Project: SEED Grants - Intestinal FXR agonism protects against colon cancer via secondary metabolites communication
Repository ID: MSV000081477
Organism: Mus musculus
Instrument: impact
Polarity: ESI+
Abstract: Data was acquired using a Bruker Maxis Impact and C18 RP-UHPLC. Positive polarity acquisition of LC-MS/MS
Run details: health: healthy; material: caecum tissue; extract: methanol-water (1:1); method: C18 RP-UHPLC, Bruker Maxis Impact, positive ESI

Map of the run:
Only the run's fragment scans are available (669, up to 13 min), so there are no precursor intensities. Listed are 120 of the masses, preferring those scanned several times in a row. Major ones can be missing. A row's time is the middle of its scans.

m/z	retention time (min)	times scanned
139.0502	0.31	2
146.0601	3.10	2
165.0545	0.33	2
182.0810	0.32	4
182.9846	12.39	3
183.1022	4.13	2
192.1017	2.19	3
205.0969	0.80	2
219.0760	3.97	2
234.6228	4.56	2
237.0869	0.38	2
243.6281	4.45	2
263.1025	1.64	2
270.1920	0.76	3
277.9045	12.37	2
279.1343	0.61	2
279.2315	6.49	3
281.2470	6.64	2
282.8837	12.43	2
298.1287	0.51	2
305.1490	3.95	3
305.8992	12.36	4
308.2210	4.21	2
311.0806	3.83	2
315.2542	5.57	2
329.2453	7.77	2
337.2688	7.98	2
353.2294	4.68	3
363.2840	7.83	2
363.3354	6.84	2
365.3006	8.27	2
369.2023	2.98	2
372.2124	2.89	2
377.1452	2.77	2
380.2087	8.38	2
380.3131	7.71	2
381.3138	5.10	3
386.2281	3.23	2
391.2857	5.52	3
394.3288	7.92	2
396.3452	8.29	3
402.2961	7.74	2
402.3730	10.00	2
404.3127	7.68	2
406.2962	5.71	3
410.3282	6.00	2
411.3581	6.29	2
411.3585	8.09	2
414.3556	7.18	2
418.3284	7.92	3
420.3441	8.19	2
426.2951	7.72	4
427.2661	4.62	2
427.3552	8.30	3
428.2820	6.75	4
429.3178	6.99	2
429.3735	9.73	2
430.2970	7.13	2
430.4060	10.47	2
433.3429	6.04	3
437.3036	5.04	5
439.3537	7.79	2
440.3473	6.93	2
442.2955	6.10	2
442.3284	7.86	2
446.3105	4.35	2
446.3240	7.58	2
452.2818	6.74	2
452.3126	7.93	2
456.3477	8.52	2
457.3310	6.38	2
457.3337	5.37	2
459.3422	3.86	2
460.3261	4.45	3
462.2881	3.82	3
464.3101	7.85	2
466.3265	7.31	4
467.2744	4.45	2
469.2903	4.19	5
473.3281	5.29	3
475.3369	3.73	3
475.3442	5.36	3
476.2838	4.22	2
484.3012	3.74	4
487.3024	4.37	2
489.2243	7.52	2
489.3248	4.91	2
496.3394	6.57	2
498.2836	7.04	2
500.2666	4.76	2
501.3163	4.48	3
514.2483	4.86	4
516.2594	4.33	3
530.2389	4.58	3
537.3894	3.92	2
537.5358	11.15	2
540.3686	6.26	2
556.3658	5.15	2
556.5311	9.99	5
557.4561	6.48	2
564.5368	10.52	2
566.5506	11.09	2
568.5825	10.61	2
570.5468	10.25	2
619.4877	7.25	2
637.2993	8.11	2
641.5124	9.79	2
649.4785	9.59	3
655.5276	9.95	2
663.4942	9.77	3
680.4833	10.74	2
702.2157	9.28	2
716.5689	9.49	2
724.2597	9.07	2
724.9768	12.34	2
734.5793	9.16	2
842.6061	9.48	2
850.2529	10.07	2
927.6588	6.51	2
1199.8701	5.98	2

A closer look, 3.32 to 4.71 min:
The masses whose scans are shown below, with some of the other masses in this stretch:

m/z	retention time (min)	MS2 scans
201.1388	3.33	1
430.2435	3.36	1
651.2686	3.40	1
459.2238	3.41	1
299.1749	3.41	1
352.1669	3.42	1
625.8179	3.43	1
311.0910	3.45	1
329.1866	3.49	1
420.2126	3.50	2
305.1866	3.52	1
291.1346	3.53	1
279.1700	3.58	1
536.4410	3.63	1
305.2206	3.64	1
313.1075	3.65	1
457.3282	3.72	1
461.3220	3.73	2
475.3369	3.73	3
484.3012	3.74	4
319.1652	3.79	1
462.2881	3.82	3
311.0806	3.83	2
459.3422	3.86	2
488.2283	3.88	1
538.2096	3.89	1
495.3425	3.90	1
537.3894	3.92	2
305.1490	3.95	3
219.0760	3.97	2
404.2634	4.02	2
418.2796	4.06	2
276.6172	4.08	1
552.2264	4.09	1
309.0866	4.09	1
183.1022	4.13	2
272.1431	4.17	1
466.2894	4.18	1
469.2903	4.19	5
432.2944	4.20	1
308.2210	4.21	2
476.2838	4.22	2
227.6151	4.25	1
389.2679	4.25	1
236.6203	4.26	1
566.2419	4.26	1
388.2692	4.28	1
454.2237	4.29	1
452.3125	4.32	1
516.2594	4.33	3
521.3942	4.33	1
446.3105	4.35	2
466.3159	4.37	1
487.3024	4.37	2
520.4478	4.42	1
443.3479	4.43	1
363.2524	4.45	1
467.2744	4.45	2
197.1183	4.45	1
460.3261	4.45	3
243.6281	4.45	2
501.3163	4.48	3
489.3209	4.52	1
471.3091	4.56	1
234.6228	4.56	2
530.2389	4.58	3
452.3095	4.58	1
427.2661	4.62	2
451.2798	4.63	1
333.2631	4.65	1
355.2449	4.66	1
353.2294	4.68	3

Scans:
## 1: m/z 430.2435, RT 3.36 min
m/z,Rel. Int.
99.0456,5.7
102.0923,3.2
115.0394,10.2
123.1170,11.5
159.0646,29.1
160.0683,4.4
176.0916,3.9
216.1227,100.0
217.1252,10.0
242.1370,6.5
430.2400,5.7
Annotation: Likely COC(=O)CCC(=O)OCCN1C(C)(C)CC(OC(=O)CCC(=O)OC)CC1(C)C (C21H35NO8, [M+H]+). Estimated probability 0.76. Likely class: Carboxylic acids and derivatives.
Fragment ions: 99.0456 C5H7O2+ | 115.0394 C5H7O3+ | 123.1170 C9H15+ | 159.0646 C7H11O4+ | 216.1227 C10H18NO4+ | 242.1370 C12H20NO4+ | 430.2400 precursor
Chance of each structure for C21H35NO8 [M+H]+: COC(=O)CCC(=O)OCCN1C(C)(C)CC(OC(=O)CCC(=O)OC)CC1(C)C: 0.76 | none of these: 0.24

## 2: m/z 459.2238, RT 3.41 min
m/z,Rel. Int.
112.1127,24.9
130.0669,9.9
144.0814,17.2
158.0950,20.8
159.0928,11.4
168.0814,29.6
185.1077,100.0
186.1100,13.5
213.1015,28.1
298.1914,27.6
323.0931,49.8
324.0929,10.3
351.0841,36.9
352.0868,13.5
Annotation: Ion formula probably C23H31N4O6+. Estimated probability 0.51.
Fragment ions: 112.1127 C7H14N+ | 130.0669 C9H8N+ | 144.0814 C10H10N+ | 158.0950 C11H12N+ | 159.0928 C10H11N2+ | 168.0814 C12H10N+ | 185.1077 C12H13N2+ | 213.1015 C13H13N2O+ | 298.1914 C18H24N3O+

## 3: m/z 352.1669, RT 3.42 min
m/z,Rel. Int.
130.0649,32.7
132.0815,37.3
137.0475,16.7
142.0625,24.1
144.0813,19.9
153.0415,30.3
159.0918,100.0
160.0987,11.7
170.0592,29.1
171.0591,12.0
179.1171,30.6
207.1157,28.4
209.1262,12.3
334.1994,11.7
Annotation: [M+H]+ of C20H21N3O3; a weak lead is Trp-Phe, NC(Cc1c[nH]c2ccccc12)C(=O)NC(Cc1ccccc1)C(=O)O or something close to it. Estimated probability 0.56.
Fragment ions: 130.0649 C9H8N+ | 132.0815 C9H10N+ | 144.0813 C10H10N+ | 159.0918 C10H11N2+ | 170.0592 C11H8NO+ | 179.1171 C10H15N2O+ | 207.1157 C16H15+ | 209.1262 C11H17N2O2+
Chance of each structure for C20H21N3O3 [M+H]+: Trp-Phe, NC(Cc1c[nH]c2ccccc12)C(=O)NC(Cc1ccccc1)C(=O)O: 0.37 | none of these: 0.63

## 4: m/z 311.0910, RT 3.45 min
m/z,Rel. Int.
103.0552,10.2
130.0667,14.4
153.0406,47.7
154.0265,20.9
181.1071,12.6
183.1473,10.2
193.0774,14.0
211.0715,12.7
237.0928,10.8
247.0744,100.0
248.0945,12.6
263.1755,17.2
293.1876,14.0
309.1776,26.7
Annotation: Composition C18H15O5+; not identified further. A better scan would help confirm this. Much of the strong signal is not assigned to this ion.

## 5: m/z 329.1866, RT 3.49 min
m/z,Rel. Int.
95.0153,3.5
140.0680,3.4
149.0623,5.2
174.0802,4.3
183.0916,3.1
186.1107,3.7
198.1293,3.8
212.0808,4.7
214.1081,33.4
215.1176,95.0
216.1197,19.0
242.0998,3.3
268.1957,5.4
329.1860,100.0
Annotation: Ion formula probably C19H25N2O3+. A better scan would help confirm this. Estimated probability 0.86.
Fragment ions: 215.1176 C13H15N2O+ | 329.1860 precursor

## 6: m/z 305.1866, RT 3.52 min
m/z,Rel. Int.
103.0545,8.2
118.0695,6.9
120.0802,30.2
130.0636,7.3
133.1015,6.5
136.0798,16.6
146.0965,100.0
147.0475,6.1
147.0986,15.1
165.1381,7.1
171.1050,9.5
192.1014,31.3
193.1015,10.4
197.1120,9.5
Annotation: Likely formula C17H24N2O3 ([M+H]+, ion C17H25N2O3+). A better scan would help confirm this. Estimated probability 0.70.
Fragment ions: 103.0545 C8H7+ | 120.0802 C8H10N+ | 130.0636 C9H8N+ | 133.1015 C10H13+ | 146.0965 C10H12N+ | 165.1381 C10H17N2+ | 192.1014 C11H14NO2+ | 193.1015 C15H13+

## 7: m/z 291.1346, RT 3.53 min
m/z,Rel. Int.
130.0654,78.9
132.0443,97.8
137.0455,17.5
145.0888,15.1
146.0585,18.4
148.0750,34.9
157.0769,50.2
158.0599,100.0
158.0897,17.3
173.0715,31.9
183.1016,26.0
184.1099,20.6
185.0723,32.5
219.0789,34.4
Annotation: Ion formula probably C15H19N2O4+. Estimated probability 0.52.
Fragment ions: 130.0654 C9H8N+ | 132.0443 C8H6NO+ | 146.0585 C9H8NO+ | 148.0750 C9H10NO+ | 157.0769 C10H9N2+ | 158.0599 C10H8NO+ | 173.0715 C10H9N2O+ | 183.1016 C10H15O3+ | 185.0723 C11H9N2O+ | 219.0789 C11H11N2O3+ (C4H8O lost)

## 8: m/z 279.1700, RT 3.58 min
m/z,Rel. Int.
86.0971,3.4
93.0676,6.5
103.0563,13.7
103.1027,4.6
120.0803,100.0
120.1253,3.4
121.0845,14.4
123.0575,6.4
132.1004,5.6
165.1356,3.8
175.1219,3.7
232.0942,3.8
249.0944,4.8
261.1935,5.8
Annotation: Likely formula C15H22N2O3 ([M+H]+, ion C15H23N2O3+). Estimated probability 0.87.
Fragment ions: 93.0676 C2H9N2O2+ | 120.0803 C8H10N+ | 132.1004 C6H14NO2+
Chance of each structure for C15H22N2O3 [M+H]+: H-Phe-Leu-OH, CC(C)CC(NC(=O)C(N)Cc1ccccc1)C(=O)O: 0.08 | Phenylalanylisoleucine, CCC(C)C(NC(=O)C(N)Cc1ccccc1)C(=O)O: 0.04 | none of these: 0.88

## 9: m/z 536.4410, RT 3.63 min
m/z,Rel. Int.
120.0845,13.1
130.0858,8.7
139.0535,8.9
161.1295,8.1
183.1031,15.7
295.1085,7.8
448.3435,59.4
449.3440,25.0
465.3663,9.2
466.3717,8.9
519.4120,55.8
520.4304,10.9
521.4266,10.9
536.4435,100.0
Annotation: Likely formula C31H57N3O4 ([M+H]+, ion C31H58N3O4+). A better scan would help confirm this. Estimated probability 0.81.
Fragment ions: 130.0858 C6H12NO2+ | 139.0535 C11H7+ | 161.1295 C7H17N2O2+ | 183.1031 C10H15O3+ | 448.3435 C27H46NO4+ (C4H12N2 lost) | 465.3663 C27H49N2O4+ (C4H9N lost) | 519.4120 C31H55N2O4+ (NH3 lost) | 536.4435 precursor
Chance of each structure for C31H57N3O4 [M+H]+: CC(CCC(=O)NCCCNCCCCN)C1CCC2C3C(O)C(O)C4CC(O)CCC4(C)C3CCC12C (in silico): 0.11 | CC(CCC(=O)NCCCCNCCCN)C1CCC2C3C(O)C(O)C4CC(O)CCC4(C)C3CCC12C (in silico): 0.05 | none of these: 0.84

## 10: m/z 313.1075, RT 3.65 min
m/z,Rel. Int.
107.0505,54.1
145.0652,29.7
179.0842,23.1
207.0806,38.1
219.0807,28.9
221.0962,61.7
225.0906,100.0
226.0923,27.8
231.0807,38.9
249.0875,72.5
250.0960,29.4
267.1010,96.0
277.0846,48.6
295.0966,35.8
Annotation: Likely formula C18H16O5 ([M+H]+, ion C18H17O5+). Estimated probability 0.87.
Fragment ions: 107.0505 C7H7O+ | 145.0652 C10H9O+ | 179.0842 C14H11+ | 207.0806 C15H11O+ | 219.0807 C16H11O+ (C2H6O4 lost) | 221.0962 C16H13O+ (C2H4O4 lost) | 225.0906 C15H13O2+ (C3H4O3 lost) | 231.0807 C17H11O+ | 267.1010 C17H15O3+ (CH2O2 lost) | 277.0846 C18H13O3+ (2 H2O lost) | 295.0966 C18H15O4+ (H2O lost)

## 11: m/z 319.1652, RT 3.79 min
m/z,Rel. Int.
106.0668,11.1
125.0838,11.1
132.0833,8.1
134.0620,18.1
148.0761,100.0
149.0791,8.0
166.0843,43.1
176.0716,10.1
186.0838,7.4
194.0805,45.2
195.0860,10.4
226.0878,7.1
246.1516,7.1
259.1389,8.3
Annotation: Likely formula C17H22N2O4 ([M+H]+, ion C17H23N2O4+). Estimated probability 0.83.
Fragment ions: 106.0668 C7H8N+ | 148.0761 C9H10NO+ | 166.0843 C9H12NO2+ | 176.0716 C10H10NO2+ | 194.0805 C10H12NO3+ | 226.0878 C14H12NO2+ | 246.1516 C15H20NO2+ (C2H3NO2 lost)

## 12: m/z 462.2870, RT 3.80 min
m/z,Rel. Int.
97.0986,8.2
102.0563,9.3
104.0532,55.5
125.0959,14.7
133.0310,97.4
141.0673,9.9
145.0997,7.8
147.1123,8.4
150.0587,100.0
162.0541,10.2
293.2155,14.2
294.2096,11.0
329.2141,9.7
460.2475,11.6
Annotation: Ion formula probably C23H44NO6S+. A better scan would help confirm this. Estimated probability 0.74.
Fragment ions: 102.0563 C4H8NO2+ | 104.0532 C4H10NS+ | 125.0959 C8H13O+ | 133.0310 C5H9O2S+ | 145.0997 C11H13+ | 150.0587 C5H12NO2S+ | 162.0541 C9H8NO2+ | 293.2155 C15H33O3S+

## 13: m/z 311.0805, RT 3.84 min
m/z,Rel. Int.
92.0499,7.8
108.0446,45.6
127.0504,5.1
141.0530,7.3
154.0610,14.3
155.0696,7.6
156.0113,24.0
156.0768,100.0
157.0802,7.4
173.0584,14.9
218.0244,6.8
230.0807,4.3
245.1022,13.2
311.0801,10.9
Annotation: Likely Sulfadimethoxine, COc1cc(NS(=O)(=O)c2ccc(N)cc2)nc(OC)n1 (C12H14N4O4S, [M+H]+). Estimated probability 0.78. Likely class: Benzene and substituted derivatives.
Fragment ions: 92.0499 C6H6N+ | 108.0446 C6H6NO+ | 127.0504 C5H7N2O2+ | 154.0610 C6H8N3O2+ | 155.0696 C8H11O3+ | 156.0113 C6H6NO2S+ | 156.0768 C6H10N3O2+ | 245.1022 C12H13N4O2+ (H2O2S lost) | 311.0801 precursor
Chance of each structure for C12H14N4O4S [M+H]+: Sulfadimethoxine, COc1cc(NS(=O)(=O)c2ccc(N)cc2)nc(OC)n1: 0.78 | sulphamoprine, COc1cc(OC)nc(NS(=O)(=O)c2ccc(N)cc2)n1: 0.09 | Sulfadoxine, COc1ncnc(NS(=O)(=O)c2ccc(N)cc2)c1OC: 0.05 | none of these: 0.08

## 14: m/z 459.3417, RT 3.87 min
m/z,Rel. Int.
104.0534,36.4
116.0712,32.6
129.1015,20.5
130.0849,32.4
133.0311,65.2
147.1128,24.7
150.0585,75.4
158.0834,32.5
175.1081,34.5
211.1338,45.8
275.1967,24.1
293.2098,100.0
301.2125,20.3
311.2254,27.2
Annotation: Likely formula C24H46N2O6 ([M+H]+, ion C24H47N2O6+). A better scan would help confirm this. Estimated probability 0.82.
Fragment ions: 116.0712 C5H10NO2+ | 129.1015 C6H13N2O+ | 130.0849 C6H12NO2+ | 147.1128 C6H15N2O2+ | 175.1081 C7H15N2O3+ | 211.1338 C12H19O3+ | 275.1967 C13H27N2O4+ | 293.2098 C13H29N2O5+ | 301.2125 C15H29N2O4+

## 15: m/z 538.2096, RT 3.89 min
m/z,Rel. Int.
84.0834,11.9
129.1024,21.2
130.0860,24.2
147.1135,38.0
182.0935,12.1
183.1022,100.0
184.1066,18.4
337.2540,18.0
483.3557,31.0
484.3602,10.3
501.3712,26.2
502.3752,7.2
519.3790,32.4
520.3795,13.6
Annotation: Ion formula probably C22H36NO14+. A better scan would help confirm this.

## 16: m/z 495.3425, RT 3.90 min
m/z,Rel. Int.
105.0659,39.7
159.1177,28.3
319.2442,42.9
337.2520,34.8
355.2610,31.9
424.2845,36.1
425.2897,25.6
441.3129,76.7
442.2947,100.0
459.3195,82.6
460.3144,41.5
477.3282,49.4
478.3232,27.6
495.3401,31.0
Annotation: Likely formula C27H46N2O6 ([M+H]+, ion C27H47N2O6+). Estimated probability 0.84. Likely class: Steroids and steroid derivatives.
Fragment ions: 105.0659 C3H9N2O2+ | 159.1177 C12H15+ | 424.2845 C27H38NO3+ | 425.2897 C24H41O6+ (C3H6N2 lost) | 441.3129 C27H41N2O3+ (3 H2O lost) | 442.2947 C27H40NO4+ (2 H2O + NH3 lost) | 459.3195 C27H43N2O4+ (2 H2O lost) | 477.3282 C27H45N2O5+ (H2O lost) | 495.3401 precursor
Chance of each structure for C27H46N2O6 [M+H]+: CC(CCC(=O)NC(CO)C(N)=O)C1CCC2C3C(O)C(O)C4CC(O)CCC4(C)C3CCC12C (in silico): 0.08 | CC(CCC(=O)NC(CN)C(=O)O)C1CCC2C3C(O)C(O)C4CC(O)CCC4(C)C3CCC12C (in silico): 0.05 | none of these: 0.87

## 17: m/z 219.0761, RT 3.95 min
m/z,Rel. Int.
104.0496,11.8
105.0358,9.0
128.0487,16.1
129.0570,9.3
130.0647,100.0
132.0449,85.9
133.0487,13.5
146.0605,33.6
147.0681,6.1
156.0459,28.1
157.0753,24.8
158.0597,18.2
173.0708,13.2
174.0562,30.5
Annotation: Likely formula C11H10N2O3 ([M+H]+, ion C11H11N2O3+). Estimated probability 0.89.
Fragment ions: 104.0496 C7H6N+ | 128.0487 C9H6N+ (C2H5NO3 lost) | 130.0647 C9H8N+ (C2H3NO3 lost) | 132.0449 C8H6NO+ (C3H5NO2 lost) | 146.0605 C9H8NO+ (C2H3NO2 lost) | 156.0459 C10H6NO+ (CH5NO2 lost) | 157.0753 C10H9N2+ (CH2O3 lost) | 158.0597 C10H8NO+ (CH3NO2 lost) | 173.0708 C10H9N2O+ (CH2O2 lost) | 174.0562 C10H8NO2+ (CH3NO lost)

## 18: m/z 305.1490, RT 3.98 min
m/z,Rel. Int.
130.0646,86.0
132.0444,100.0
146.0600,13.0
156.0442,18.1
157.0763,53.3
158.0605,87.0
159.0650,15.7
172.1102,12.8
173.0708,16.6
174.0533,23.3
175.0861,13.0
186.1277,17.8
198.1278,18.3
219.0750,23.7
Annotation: Likely formula C16H20N2O4 ([M+H]+, ion C16H21N2O4+). Estimated probability 0.90.
Fragment ions: 130.0646 C9H8N+ | 132.0444 C8H6NO+ | 146.0600 C9H8NO+ | 156.0442 C10H6NO+ | 157.0763 C10H9N2+ | 158.0605 C10H8NO+ | 172.1102 C12H14N+ | 173.0708 C10H9N2O+ | 174.0533 C10H8NO2+ | 175.0861 C10H11N2O+ | 186.1277 C13H16N+ | 198.1278 C14H16N+ | 219.0750 C11H11N2O3+ (C5H10O lost)

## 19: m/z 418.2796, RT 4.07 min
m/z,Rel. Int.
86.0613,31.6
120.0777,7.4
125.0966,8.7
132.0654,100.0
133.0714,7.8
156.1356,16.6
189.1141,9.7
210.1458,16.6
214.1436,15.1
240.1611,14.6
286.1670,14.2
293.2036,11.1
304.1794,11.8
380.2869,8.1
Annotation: Ion formula probably C21H40NO7+. A better scan would help confirm this. Estimated probability 0.75.
Fragment ions: 86.0613 C4H8NO+ | 125.0966 C8H13O+ | 132.0654 C5H10NO3+ | 214.1436 C11H20NO3+ | 240.1611 C13H22NO3+ | 286.1670 C14H24NO5+

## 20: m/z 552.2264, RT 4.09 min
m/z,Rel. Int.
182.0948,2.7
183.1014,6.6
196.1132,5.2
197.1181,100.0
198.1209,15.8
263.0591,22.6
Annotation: Ion formula probably C23H38NO14+. A better scan would help confirm this. Estimated probability 0.75.
Fragment ions: 183.1014 C10H15O3+ | 196.1132 C14H14N+ | 197.1181 C11H17O3+ | 263.0591 C6H15O11+

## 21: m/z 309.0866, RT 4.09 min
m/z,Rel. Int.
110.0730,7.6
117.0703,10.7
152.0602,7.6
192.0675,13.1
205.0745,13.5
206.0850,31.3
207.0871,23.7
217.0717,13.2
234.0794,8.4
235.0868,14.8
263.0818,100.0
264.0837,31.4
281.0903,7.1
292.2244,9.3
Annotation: Likely formula C17H12N2O4 ([M+H]+, ion C17H13N2O4+). Estimated probability 0.77.
Fragment ions: 117.0703 C9H9+ | 205.0745 C14H9N2+ | 235.0868 C15H11N2O+ (C2H2O3 lost) | 263.0818 C16H11N2O2+ (CH2O2 lost) | 281.0903 C16H13N2O3+ (CO lost)
Chance of each structure for C17H12N2O4 [M+H]+: Flazin, O=C(O)c1cc2c([nH]c3ccccc32)c(-c2ccc(CO)o2)n1: 0.47 | none of these: 0.53

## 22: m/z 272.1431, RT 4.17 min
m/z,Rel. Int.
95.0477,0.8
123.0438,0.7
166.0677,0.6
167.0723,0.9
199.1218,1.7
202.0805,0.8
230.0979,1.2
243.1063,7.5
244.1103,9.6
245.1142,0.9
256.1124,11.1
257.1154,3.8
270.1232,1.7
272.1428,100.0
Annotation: Likely formula C20H17N ([M+H]+, ion C20H18N+). Estimated probability 0.86.
Fragment ions: 230.0979 C17H12N+ (C3H6 lost) | 244.1103 C18H14N+ (C2H4 lost) | 256.1124 C19H14N+ (CH4 lost) | 272.1428 precursor
Chance of each structure for C20H17N [M+H]+: CCc1ccccc1-c1cccc2c1[nH]c1ccccc12 (in silico): 0.05 | 9-(2-ethylphenyl)carbazole, CCc1ccccc1-n1c2ccccc2c2ccccc21: 0.03 | CCc1cc(-c2ccccc2)cc2c1[nH]c1ccccc12 (in silico): 0.03 | none of these: 0.89

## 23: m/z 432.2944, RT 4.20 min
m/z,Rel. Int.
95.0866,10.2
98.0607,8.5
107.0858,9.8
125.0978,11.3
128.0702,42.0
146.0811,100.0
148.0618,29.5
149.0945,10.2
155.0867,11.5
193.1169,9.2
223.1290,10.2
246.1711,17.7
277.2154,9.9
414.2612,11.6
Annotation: Ion formula probably C22H42NO7+. A better scan would help confirm this. Estimated probability 0.72.
Fragment ions: 95.0866 C7H11+ | 98.0607 C5H8NO+ | 107.0858 C8H11+ | 125.0978 C8H13O+ | 128.0702 C6H10NO2+ | 146.0811 C6H12NO3+ | 148.0618 C5H10NO4+ | 149.0945 C10H13O+ | 155.0867 C12H11+ | 246.1711 C12H24NO4+

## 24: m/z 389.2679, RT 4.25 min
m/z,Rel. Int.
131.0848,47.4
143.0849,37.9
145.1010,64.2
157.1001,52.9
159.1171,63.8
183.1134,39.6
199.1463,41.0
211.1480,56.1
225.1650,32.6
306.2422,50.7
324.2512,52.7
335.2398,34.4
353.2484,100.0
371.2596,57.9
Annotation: Likely formula C24H40O6 ([M+H-2H2O]+, ion C24H37O4+). Estimated probability 0.80. Likely class: Steroids and steroid derivatives.
Fragment ions: 131.0848 C10H11+ | 143.0849 C11H11+ | 145.1010 C11H13+ | 157.1001 C12H13+ | 159.1171 C12H15+ | 199.1463 C15H19+ | 211.1480 C16H19+ | 225.1650 C17H21+ | 335.2398 C24H31O+ (3 H2O lost) | 353.2484 C24H33O2+ (2 H2O lost) | 371.2596 C24H35O3+ (H2O lost)
Chance of each structure: 3beta,7alpha,12alpha-Trihydroxychol-5-en-24-oic Acid, CC(CCC(=O)O)C1CCC2C3C(O)C=C4CC(O)CCC4(C)C3CC(O)C12C as [M+H-H2O]+: 0.11 | CC(CCC(=O)O)C1CCC2C3C(O)C(O)C4CC(O)CCC4(C)C3CC(O)C12C as [M+H-2H2O]+: 0.05 | CC(CCC(=O)O)C1CCC2C3C(=O)C(O)C4CC(O)CCC4(C)C3CCC12C as [M+H-H2O]+: 0.04 | none of these: 0.80

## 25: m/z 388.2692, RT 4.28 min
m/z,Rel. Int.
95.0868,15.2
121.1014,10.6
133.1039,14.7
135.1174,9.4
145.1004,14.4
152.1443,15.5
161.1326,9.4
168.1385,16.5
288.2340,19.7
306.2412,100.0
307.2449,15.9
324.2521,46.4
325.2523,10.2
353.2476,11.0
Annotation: Ion formula probably C20H38NO6+. Estimated probability 0.52.
Fragment ions: 95.0868 C7H11+ | 121.1014 C9H13+ | 135.1174 C10H15+ | 145.1004 C11H13+ | 152.1443 C10H18N+ | 161.1326 C12H17+ | 168.1385 C10H18NO+ | 288.2340 C19H30NO+ | 306.2412 C19H32NO2+ | 324.2521 C19H34NO3+ (CH2O2 + H2O lost)

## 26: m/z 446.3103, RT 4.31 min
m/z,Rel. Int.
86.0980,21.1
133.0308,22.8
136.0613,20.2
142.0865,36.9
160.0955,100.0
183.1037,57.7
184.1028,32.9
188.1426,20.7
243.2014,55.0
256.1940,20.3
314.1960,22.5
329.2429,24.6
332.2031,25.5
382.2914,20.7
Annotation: Ion formula probably C23H44NO7+. This ion alone may not settle the call. Estimated probability 0.54.
Fragment ions: 86.0980 C5H12N+ | 136.0613 C4H10NO4+ | 142.0865 C7H12NO2+ | 160.0955 C7H14NO3+ | 188.1426 C13H18N+ | 314.1960 C16H28NO5+ | 332.2031 C16H30NO6+ | 382.2914 C22H40NO4+ (CH2O2 + H2O lost)

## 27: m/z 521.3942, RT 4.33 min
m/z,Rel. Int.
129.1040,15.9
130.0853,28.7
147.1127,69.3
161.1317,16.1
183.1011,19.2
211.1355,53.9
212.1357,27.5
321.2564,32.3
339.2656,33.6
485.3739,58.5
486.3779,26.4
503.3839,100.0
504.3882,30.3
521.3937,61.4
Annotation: [M+H]+ of C30H52N2O5; probably Lys-CDCA, CC(CCC(=O)NC(CCCCN)C(=O)O)C1CCC2C3C(O)CC4CC(O)CCC4(C)C3CCC12C or a near isomer. Estimated probability 0.83.
Fragment ions: 129.1040 C6H13N2O+ | 130.0853 C6H12NO2+ | 147.1127 C6H15N2O2+ | 161.1317 C12H17+ | 183.1011 C10H15O3+ | 321.2564 C19H33N2O2+ | 339.2656 C19H35N2O3+ | 485.3739 C30H49N2O3+ (2 H2O lost) | 503.3839 C30H51N2O4+ (H2O lost) | 521.3937 precursor

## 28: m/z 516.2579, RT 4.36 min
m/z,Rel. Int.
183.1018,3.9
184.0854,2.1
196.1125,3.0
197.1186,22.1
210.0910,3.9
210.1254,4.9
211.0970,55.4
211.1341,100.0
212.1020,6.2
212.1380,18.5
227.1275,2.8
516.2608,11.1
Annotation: Ion formula probably C28H38NO8+. A better scan would help confirm this. Estimated probability 0.69.
Fragment ions: 197.1186 C11H17O3+ | 211.0970 C11H15O4+ | 211.1341 C12H19O3+ | 516.2608 precursor

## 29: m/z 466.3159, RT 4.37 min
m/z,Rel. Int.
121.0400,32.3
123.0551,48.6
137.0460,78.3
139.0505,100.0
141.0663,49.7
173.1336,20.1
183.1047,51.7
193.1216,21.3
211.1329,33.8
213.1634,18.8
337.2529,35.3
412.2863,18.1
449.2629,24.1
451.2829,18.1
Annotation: Composition C26H44NO6+; not identified further. Estimated probability 0.91. Likely class: Steroids and steroid derivatives. A better scan would help confirm this.
Fragment ions: 137.0460 C4H9O5+ | 173.1336 C13H17+ | 193.1216 C12H17O2+ | 211.1329 C12H19O3+ | 213.1634 C16H21+ | 337.2529 C24H33O+ | 412.2863 C26H38NO3+ (3 H2O lost)

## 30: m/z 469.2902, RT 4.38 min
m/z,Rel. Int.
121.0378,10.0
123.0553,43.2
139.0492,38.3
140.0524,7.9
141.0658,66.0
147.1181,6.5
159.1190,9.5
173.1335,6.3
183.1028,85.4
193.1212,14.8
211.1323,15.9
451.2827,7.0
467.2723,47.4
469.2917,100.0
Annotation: Ion formula probably C29H41O5+. This ion alone may not settle the call.

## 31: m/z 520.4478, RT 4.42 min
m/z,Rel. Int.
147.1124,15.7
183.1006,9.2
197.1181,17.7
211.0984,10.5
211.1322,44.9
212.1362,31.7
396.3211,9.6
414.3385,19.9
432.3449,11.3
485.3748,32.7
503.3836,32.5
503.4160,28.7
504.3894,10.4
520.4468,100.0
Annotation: Ion formula probably C31H58N3O3+. Estimated probability 0.68.
Fragment ions: 147.1124 C6H15N2O2+ | 183.1006 C10H15O3+ | 197.1181 C11H17O3+ | 211.1322 C12H19O3+ | 396.3211 C22H42N3O3+ | 432.3449 C27H46NO3+ (C4H12N2 lost) | 503.4160 C31H55N2O3+ (NH3 lost) | 520.4468 precursor
Chance of each structure for C31H57N3O3 [M+H]+: CC(CCC(=O)O)C1CCC2C3C(O)CC4CC(NCCCNCCCCN)CCC4(C)C3CCC12C: 0.08 | CC(CCC(=O)NCCCNCCCCN)C1CCC2C3CC(O)C4CC(O)CCC4(C)C3CCC12C (in silico): 0.05 | CC(CCC(=O)NCCCCNCCCN)C1CCC2C3CCC4CC(O)CCC4(C)C3CC(O)C12C (in silico): 0.03 | none of these: 0.84

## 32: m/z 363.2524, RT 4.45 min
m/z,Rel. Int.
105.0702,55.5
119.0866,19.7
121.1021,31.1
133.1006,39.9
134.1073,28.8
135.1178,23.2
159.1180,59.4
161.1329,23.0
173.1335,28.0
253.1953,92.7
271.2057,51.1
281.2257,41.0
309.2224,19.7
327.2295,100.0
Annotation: Composition C22H35O4+; not identified further. Estimated probability 0.99.
Fragment ions: 105.0702 C8H9+ | 119.0866 C9H11+ | 121.1021 C9H13+ | 133.1006 C10H13+ | 135.1178 C10H15+ | 159.1180 C12H15+ | 161.1329 C12H17+ | 173.1335 C13H17+ | 253.1953 C19H25+ | 271.2057 C19H27O+ (C3H8O3 lost) | 281.2257 C21H29+ | 309.2224 C22H29O+ (3 H2O lost) | 327.2295 C22H31O2+ (2 H2O lost)
Chance of each structure for C22H34O4 [M+H]+: CC1C(=O)OC2CC3C4CCC5CC(O)C(O)CC5(C)C4CCC3(C)C21: 0.12 | CC(C(=O)O)C1CCC2C3CCC4CC(O)CCC4(C)C3C(=O)CC12C: 0.04 | none of these: 0.84

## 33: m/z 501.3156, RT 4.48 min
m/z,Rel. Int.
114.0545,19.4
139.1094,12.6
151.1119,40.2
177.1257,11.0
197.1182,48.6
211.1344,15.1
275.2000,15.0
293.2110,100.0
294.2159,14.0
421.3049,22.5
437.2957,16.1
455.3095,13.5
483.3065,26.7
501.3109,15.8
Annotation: Ion formula probably C30H45O6+. A better scan would help confirm this. Estimated probability 0.60.
Fragment ions: 151.1119 C10H15O+ | 177.1257 C12H17O+ | 197.1182 C11H17O3+ | 211.1344 C12H19O3+ | 275.2000 C18H27O2+ | 293.2110 C18H29O3+ | 421.3049 C29H41O2+ (CH4O4 lost) | 483.3065 C30H43O5+ (H2O lost)
Chance of each structure for C30H44O6 [M+H]+: Ganolucidic acid A, CC(CC(=O)CC(C)C1CC(O)C2(C)C3=C(C(=O)CC12C)C1(C)CCC(=O)C(C)(C)C1CC3)C(=O)O: 0.13 | Ganohainanic acid B, CC(CC(=O)CC(C)C1CCC2(C)C3=C(CCC12C)C1(C)CCC(=O)C(C)(CO)C1CC3=O)C(=O)O: 0.03 | none of these: 0.84

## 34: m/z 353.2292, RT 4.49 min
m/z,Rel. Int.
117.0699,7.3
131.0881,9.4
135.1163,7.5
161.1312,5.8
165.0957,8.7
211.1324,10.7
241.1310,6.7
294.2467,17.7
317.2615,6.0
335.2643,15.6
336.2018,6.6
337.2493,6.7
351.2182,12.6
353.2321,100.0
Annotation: Ion formula probably C20H33O5+. A better scan would help confirm this.

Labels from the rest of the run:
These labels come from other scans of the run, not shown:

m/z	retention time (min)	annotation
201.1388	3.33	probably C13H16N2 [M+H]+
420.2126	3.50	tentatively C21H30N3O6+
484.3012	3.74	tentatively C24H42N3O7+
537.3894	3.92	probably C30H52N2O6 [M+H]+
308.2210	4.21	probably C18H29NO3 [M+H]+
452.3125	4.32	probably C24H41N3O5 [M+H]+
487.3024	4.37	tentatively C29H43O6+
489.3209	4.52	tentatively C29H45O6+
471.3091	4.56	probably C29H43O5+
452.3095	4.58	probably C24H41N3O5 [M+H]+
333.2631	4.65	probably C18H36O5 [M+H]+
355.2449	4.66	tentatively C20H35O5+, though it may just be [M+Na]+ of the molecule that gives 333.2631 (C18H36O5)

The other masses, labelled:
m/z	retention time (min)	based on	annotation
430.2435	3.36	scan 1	likely COC(=O)CCC(=O)OCCN1C(C)(C)CC(OC(=O)CCC(=O)OC)CC1(C)C, C21H35NO8 [M+H]+, usually a lab contaminant
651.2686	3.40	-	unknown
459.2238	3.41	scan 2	tentatively C23H31N4O6+
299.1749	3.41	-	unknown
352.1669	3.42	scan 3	tentatively Trp-Phe or an isomer, C20H21N3O3 [M+H]+
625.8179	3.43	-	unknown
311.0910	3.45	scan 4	probably C18H15O5+ (the spectrum may be mixed)
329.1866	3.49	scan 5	tentatively C19H25N2O3+
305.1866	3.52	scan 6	probably C17H24N2O3 [M+H]+
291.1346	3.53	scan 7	tentatively C15H19N2O4+
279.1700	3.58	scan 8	probably C15H22N2O3 [M+H]+
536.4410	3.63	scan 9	probably C31H57N3O4 [M+H]+
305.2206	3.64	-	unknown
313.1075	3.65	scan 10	probably C18H16O5 [M+H]+
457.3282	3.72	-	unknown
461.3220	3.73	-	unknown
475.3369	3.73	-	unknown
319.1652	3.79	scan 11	probably C17H22N2O4 [M+H]+
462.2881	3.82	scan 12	tentatively C23H44NO6S+
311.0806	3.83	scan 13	likely Sulfadimethoxine, C12H14N4O4S [M+H]+, often an added standard
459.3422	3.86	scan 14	probably C24H46N2O6 [M+H]+
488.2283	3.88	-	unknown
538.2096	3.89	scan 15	tentatively C22H36NO14+
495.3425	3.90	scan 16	probably C27H46N2O6 [M+H]+
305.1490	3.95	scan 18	probably C16H20N2O4 [M+H]+
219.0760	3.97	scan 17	probably C11H10N2O3 [M+H]+
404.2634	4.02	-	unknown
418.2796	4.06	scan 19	tentatively C21H40NO7+
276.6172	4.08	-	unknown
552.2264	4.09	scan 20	tentatively C23H38NO14+
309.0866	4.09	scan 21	probably C17H12N2O4 [M+H]+
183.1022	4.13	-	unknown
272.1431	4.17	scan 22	probably C20H17N [M+H]+
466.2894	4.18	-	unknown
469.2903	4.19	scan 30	tentatively C29H41O5+
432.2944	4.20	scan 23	tentatively C22H42NO7+
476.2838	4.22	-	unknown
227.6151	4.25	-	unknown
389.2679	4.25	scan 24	probably C24H40O6 [M+H-2H2O]+
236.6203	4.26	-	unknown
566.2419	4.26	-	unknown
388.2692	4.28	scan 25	tentatively C20H38NO6+
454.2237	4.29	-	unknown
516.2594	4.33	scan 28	tentatively C28H38NO8+
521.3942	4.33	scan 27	likely Lys-CDCA or an isomer, C30H52N2O5 [M+H]+
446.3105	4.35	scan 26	tentatively C23H44NO7+
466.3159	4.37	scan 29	probably C26H44NO6+
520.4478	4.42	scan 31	tentatively C31H58N3O3+
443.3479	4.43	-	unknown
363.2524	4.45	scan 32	C22H35O4+
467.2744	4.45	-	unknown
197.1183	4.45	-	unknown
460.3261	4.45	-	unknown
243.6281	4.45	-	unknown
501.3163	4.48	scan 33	tentatively C30H45O6+
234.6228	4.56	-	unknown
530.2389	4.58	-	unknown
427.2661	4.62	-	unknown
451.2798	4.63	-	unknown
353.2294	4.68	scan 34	tentatively C20H33O5+